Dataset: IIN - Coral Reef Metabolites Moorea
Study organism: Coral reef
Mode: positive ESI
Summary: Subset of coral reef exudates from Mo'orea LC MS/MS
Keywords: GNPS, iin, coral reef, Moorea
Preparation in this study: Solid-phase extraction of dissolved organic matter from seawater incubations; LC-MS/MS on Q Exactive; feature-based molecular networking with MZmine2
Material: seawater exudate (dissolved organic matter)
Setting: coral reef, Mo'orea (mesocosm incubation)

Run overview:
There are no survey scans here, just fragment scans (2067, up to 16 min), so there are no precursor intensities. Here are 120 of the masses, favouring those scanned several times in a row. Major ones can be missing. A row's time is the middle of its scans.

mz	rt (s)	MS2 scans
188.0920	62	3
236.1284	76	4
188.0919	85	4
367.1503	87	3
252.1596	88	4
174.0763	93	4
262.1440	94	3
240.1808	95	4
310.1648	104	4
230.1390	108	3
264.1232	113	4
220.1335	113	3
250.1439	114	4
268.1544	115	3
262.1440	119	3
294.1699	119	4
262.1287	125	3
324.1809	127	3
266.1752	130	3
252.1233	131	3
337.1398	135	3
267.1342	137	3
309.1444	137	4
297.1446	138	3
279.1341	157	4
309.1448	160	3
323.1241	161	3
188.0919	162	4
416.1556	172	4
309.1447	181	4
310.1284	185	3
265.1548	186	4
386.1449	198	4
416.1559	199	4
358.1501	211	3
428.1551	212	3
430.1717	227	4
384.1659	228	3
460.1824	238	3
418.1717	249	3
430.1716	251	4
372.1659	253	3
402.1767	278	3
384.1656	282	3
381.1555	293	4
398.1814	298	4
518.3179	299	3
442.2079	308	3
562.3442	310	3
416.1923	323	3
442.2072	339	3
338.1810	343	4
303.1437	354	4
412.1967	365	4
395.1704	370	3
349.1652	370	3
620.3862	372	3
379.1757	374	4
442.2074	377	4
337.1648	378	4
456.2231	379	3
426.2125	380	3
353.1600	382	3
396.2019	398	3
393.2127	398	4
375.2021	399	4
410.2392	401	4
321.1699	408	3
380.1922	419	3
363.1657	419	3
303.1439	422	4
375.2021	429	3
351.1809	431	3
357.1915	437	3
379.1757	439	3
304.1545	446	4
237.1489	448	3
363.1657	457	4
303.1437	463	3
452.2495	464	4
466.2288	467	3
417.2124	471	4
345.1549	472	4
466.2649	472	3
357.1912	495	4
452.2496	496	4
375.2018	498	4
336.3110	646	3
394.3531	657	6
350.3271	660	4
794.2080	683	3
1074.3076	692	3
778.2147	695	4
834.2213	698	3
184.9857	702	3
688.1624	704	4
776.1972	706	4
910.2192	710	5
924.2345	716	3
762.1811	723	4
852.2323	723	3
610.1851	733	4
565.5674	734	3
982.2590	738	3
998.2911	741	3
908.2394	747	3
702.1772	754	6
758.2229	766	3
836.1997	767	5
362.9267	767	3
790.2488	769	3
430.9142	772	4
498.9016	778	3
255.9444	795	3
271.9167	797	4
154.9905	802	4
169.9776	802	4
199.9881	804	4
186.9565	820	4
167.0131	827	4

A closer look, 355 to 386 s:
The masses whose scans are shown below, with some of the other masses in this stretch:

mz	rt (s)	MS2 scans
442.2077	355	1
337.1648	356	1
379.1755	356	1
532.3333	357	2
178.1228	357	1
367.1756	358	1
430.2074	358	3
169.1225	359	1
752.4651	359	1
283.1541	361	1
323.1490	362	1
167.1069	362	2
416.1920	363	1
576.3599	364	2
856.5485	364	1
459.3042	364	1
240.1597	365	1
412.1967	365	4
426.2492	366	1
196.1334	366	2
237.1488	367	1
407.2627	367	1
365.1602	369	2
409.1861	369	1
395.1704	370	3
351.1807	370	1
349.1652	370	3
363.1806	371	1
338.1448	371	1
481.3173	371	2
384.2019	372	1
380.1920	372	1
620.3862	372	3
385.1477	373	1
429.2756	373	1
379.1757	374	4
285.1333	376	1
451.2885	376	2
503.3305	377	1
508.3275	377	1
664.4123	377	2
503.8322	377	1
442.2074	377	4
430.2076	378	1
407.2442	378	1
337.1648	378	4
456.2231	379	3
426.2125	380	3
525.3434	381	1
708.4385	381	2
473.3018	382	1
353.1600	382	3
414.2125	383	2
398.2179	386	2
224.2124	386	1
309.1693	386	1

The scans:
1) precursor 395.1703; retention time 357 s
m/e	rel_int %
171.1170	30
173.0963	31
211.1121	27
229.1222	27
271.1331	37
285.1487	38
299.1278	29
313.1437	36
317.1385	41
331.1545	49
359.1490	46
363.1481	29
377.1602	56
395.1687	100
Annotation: The ion is C20H27O8+.

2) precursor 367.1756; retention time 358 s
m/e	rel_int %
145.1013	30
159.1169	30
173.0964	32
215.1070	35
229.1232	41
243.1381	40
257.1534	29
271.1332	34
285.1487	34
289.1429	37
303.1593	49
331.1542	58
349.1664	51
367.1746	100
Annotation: Ion C19H27O7+, likely [M+H]+ of C19H26O7; structure open.

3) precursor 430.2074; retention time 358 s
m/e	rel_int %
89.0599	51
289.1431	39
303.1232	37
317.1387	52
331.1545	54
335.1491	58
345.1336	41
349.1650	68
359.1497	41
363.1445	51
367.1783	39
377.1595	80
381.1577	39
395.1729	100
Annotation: Fragment formulas: 377.1595 C20H25O7+, 349.1650 C19H25O6+. Ion C20H32NO9+, likely [M+NH4]+ of C20H28O9; structure open.

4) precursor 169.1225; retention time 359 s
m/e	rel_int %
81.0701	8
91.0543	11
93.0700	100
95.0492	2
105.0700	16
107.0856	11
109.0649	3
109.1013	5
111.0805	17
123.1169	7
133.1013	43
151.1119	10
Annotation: Ion C10H17O2+, likely [M+H]+ of C10H16O2; structure open.

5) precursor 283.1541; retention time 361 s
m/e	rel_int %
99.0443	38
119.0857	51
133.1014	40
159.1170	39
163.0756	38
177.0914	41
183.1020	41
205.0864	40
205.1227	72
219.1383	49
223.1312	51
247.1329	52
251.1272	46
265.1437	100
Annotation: The ion is C15H23O5+.

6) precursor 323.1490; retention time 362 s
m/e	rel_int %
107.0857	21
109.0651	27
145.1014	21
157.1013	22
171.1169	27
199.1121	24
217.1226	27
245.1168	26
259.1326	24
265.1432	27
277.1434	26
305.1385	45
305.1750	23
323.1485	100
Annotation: Peaks explained: 305.1385 C17H21O5+, 217.1226 C14H17O2+, 171.1169 C13H15+, 109.0651 C7H9O+. The ion is C17H23O6+.

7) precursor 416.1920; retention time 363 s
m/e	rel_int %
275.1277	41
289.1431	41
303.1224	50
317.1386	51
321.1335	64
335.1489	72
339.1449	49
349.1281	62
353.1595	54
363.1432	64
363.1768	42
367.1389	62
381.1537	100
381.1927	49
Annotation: Ion C19H30NO9+, likely [M+NH4]+ of C19H26O9; structure open.

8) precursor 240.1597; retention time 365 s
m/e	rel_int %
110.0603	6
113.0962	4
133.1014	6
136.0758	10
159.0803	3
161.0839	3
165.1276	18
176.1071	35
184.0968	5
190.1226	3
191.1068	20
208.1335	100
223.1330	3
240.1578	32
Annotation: The ion is C13H22NO3+.

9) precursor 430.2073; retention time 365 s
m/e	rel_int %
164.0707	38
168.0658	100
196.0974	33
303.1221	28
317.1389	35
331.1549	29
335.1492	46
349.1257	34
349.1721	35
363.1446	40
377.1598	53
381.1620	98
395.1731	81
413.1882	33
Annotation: The ion is C20H32NO9+.

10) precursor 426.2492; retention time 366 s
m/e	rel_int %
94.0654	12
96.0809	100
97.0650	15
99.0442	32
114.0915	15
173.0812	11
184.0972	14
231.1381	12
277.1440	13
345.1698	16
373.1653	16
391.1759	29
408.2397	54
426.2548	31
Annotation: Tentative composition C22H36NO7+. A better scan would help confirm this.

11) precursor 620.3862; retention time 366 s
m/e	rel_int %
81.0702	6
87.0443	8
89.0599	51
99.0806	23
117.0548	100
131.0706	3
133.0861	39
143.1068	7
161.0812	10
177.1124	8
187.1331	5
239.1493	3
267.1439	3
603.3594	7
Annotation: Fragment formulas: 117.0548 C5H9O3+, 89.0599 C4H9O2+. Ion C27H58NO14+, likely [M+NH4]+ of C27H54O14; structure open.

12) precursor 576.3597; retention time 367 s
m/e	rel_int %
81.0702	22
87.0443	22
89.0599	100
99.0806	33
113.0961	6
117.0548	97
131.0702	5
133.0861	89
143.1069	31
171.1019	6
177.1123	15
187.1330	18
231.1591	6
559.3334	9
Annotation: Assigned product ions: 143.1069 C8H15O2+, 133.0861 C6H13O3+, 117.0548 C5H9O3+, 99.0806 C6H11O+, 89.0599 C4H9O2+, 81.0702 C6H9+. Ion C25H54NO13+, likely [M+NH4]+ of C25H50O13; structure open.

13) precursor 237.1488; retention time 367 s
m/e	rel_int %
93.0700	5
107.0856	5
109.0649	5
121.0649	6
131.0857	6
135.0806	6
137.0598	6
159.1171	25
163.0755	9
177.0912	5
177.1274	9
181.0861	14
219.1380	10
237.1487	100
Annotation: Ion C14H21O3+, likely [M+H]+ of C14H20O3; structure open.

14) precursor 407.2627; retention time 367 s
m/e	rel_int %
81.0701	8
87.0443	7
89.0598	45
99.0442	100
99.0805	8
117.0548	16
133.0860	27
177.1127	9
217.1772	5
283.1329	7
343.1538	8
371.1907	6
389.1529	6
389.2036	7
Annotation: Small ions: 133.0860 C6H13O3+, 117.0548 C5H9O3+, 99.0805 C6H11O+, 99.0442 C5H7O2+, 89.0598 C4H9O2+. Commonly read as 133.0860 (polyethylene glycol unit), 89.0598 (polyethylene glycol unit), though other structures fit.

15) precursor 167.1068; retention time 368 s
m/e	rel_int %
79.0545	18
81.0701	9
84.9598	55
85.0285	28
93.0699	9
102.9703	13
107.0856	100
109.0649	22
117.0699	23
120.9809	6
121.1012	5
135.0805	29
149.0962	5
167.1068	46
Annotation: Ion C10H15O2+, likely [M+H]+ of C10H14O2; structure open.
Chance of each structure for C10H14O2 [M+H]+: methyl 3-cyclohexylprop-2-ynoate, COC(=O)C#CC1CCCCC1 0.07; 3-methoxy-3a,4,5,6,7,7a-hexahydroinden-1-one, COC1=CC(=O)C2CCCCC12 0.06; something else 0.87

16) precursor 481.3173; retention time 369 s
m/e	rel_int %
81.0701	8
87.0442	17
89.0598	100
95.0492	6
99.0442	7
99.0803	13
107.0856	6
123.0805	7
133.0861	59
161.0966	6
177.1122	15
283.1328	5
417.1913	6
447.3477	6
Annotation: Formula candidates: C27H45O7+, score 0.66. Small ions: 133.0861 C6H13O3+, 99.0803 C6H11O+, 89.0598 C4H9O2+, 87.0442 C4H7O2+, 81.0701 C6H9+. Commonly read as 133.0861 (polyethylene glycol unit), 89.0598 (polyethylene glycol unit), though other structures fit.

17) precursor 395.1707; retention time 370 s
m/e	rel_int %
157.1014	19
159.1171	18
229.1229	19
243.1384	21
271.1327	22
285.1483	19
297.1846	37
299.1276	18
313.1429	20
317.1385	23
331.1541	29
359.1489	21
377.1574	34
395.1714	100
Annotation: Fragments: 331.1541 C19H23O5+, 317.1385 C18H21O5+, 271.1327 C17H19O3+. Ion C20H27O8+, likely [M+H]+ of C20H26O8; structure open.

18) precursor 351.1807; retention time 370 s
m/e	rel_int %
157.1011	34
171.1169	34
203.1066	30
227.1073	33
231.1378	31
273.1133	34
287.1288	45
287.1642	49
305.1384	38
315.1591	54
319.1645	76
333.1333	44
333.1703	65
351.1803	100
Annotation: Peaks explained: 333.1703 C19H25O5+, 315.1591 C19H23O4+, 305.1384 C17H21O5+, 287.1642 C18H23O3+, 287.1288 C17H19O4+, 273.1133 C16H17O4+. Ion C19H27O6+, likely [M+H]+ of C19H26O6; structure open.

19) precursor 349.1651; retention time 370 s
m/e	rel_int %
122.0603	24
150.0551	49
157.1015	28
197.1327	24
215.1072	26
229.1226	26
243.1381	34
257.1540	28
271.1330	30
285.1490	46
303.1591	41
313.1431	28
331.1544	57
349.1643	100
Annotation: Assigned product ions: 331.1544 C19H23O5+, 303.1591 C18H23O4+, 285.1490 C18H21O3+, 271.1330 C17H19O3+, 257.1540 C17H21O2+, 243.1381 C16H19O2+. Ion C19H25O6+, likely [M+H]+ of C19H24O6; structure open.

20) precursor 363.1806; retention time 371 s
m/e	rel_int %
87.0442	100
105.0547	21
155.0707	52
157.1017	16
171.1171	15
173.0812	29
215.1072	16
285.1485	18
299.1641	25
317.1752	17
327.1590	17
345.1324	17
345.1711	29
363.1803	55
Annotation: Fragments: 345.1711 C20H25O5+, 155.0707 C8H11O3+, 87.0442 C4H7O2+. The ion is C20H27O6+.

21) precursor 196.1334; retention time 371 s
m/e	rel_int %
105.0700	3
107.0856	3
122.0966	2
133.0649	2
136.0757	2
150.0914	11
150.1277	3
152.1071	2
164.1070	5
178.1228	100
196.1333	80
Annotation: Fragment formulas: 178.1228 C11H16NO+, 150.0914 C9H12NO+. The ion is C11H18NO2+.

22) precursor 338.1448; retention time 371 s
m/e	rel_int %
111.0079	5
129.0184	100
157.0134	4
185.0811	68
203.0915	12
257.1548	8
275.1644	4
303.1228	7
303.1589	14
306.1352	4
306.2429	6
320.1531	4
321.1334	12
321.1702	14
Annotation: Tentative composition C13H24NO9+. A better scan would help confirm this.

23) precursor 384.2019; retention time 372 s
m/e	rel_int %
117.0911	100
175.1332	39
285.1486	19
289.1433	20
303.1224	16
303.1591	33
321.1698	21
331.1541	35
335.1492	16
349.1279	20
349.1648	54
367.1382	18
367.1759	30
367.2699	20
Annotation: Ion C19H30NO7+, likely [M+NH4]+ of C19H26O7; structure open.

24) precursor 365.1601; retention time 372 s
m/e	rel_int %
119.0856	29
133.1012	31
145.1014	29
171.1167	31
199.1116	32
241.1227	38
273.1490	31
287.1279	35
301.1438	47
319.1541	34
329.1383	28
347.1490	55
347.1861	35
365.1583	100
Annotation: The ion is C19H25O7+.

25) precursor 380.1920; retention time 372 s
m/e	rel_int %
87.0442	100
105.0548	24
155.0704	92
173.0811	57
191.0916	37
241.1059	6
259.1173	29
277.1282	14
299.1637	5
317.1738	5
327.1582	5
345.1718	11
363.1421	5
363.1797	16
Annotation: Peaks explained: 259.1173 C12H19O6+, 191.0916 C8H15O5+, 173.0811 C8H13O4+, 155.0704 C8H11O3+, 105.0548 C4H9O3+, 87.0442 C4H7O2+. Likely CC(O)CC(=O)OC(C)CC(=O)OC(C)CC(=O)OC(C)CC(=O)O (C16H26O9, [M+NH4]+).
Chance of each structure for C16H26O9 [M+NH4]+: CC(O)CC(=O)OC(C)CC(=O)OC(C)CC(=O)OC(C)CC(=O)O 0.70; something else 0.30

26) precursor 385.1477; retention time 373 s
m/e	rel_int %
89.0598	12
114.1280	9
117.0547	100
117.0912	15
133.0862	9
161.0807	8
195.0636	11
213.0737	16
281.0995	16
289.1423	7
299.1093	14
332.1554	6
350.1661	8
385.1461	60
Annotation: Comes out with scan 25, and the two masses fit one molecule, C16H26O9, as [M+NH4]+ there and [M+Na]+ here. [M+Na]+ of C16H26O9; best candidate, uncertain: CC(O)CC(=O)OC(C)CC(=O)OC(C)CC(=O)OC(C)CC(=O)O.
Chance of each structure for C16H26O9 [M+Na]+: CC(O)CC(=O)OC(C)CC(=O)OC(C)CC(=O)OC(C)CC(=O)O 0.51; something else 0.49

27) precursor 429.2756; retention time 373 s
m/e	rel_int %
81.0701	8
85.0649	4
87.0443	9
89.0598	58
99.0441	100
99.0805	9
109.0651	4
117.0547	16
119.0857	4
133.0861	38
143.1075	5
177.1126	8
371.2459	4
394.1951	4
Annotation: Small ions: 133.0861 C6H13O3+, 117.0547 C5H9O3+, 99.0805 C6H11O+, 99.0441 C5H7O2+, 89.0598 C4H9O2+. Commonly read as 133.0861 (polyethylene glycol unit), 89.0598 (polyethylene glycol unit), though other structures fit.

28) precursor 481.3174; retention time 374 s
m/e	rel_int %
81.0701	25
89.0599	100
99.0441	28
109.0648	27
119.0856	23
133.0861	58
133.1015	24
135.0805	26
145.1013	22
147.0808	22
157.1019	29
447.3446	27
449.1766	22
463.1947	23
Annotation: Small ions: 157.1019 C12H13+, 133.0861 C6H13O3+, 109.0648 C7H9O+, 99.0441 C5H7O2+, 89.0599 C4H9O2+. Commonly read as 133.0861 (polyethylene glycol unit), 89.0599 (polyethylene glycol unit), though other structures fit.

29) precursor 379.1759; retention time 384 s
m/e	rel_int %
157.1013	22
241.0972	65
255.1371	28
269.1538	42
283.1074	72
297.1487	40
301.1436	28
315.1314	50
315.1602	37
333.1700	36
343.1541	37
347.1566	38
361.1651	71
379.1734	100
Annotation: Ion C20H27O7+, likely [M+H]+ of C20H26O7; structure open.

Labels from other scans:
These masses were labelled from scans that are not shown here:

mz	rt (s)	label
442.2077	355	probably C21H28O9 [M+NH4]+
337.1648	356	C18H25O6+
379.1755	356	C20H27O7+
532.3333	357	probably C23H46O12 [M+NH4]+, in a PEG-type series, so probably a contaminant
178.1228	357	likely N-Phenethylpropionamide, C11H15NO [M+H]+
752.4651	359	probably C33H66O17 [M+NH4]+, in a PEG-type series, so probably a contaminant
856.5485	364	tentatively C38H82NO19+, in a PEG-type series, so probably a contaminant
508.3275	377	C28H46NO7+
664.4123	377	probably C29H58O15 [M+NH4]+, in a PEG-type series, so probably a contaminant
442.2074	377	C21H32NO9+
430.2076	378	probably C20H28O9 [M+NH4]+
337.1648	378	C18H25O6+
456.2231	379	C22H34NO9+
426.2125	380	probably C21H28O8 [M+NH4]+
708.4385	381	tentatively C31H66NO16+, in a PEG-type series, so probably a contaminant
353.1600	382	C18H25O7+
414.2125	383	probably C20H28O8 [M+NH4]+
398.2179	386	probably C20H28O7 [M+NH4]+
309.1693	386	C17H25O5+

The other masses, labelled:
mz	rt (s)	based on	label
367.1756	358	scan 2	probably C19H26O7 [M+H]+
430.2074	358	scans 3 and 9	probably C20H28O9 [M+NH4]+
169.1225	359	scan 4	probably C10H16O2 [M+H]+
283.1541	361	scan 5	C15H23O5+
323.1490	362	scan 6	C17H23O6+
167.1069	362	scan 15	probably C10H14O2 [M+H]+
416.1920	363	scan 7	probably C19H26O9 [M+NH4]+
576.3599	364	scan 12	probably C25H50O13 [M+NH4]+, in a PEG-type series, so probably a contaminant
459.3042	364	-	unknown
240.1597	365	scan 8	C13H22NO3+
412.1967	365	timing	probably [M+NH4]+ of the molecule that gives 395.1704 (C20H26O8)
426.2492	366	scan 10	tentatively C22H36NO7+
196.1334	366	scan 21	C11H18NO2+
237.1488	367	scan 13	probably C14H20O3 [M+H]+
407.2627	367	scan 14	unknown
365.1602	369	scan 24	C19H25O7+
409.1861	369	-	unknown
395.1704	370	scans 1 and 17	probably C20H26O8 [M+H]+
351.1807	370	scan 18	probably C19H26O6 [M+H]+
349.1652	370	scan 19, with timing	probably [M+H-H2O]+ of the molecule that gives 384.2019 (C19H26O7)
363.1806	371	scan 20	C20H27O6+
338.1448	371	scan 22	tentatively C13H24NO9+
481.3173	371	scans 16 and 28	unknown
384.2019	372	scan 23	probably C19H26O7 [M+NH4]+
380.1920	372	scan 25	likely CC(O)CC(=O)OC(C)CC(=O)OC(C)CC(=O)OC(C)CC(=O)O, C16H26O9 [M+NH4]+
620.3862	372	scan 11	probably C27H54O14 [M+NH4]+, in a PEG-type series, so probably a contaminant
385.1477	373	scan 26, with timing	probably [M+Na]+ of the molecule that gives 380.1920 (C16H26O9)
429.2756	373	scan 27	unknown
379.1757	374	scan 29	probably C20H26O7 [M+H]+
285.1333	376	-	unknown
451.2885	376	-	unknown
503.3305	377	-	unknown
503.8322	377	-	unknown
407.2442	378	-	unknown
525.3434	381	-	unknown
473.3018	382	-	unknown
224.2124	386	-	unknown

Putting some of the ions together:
- At 370 s, 2 masses probably come from one molecule, C20H26O8: 395.1704 [M+H]+ and 412.1967 [M+NH4]+.
- At 372 s, 2 masses probably come from one molecule, C19H26O7: 384.2019 [M+NH4]+ and 349.1652 [M+H-H2O]+.
- At 372 s, 2 masses probably come from one molecule, likely CC(O)CC(=O)OC(C)CC(=O)OC(C)CC(=O)OC(C)CC(=O)O (C16H26O9): 380.1920 [M+NH4]+ and 385.1477 [M+Na]+.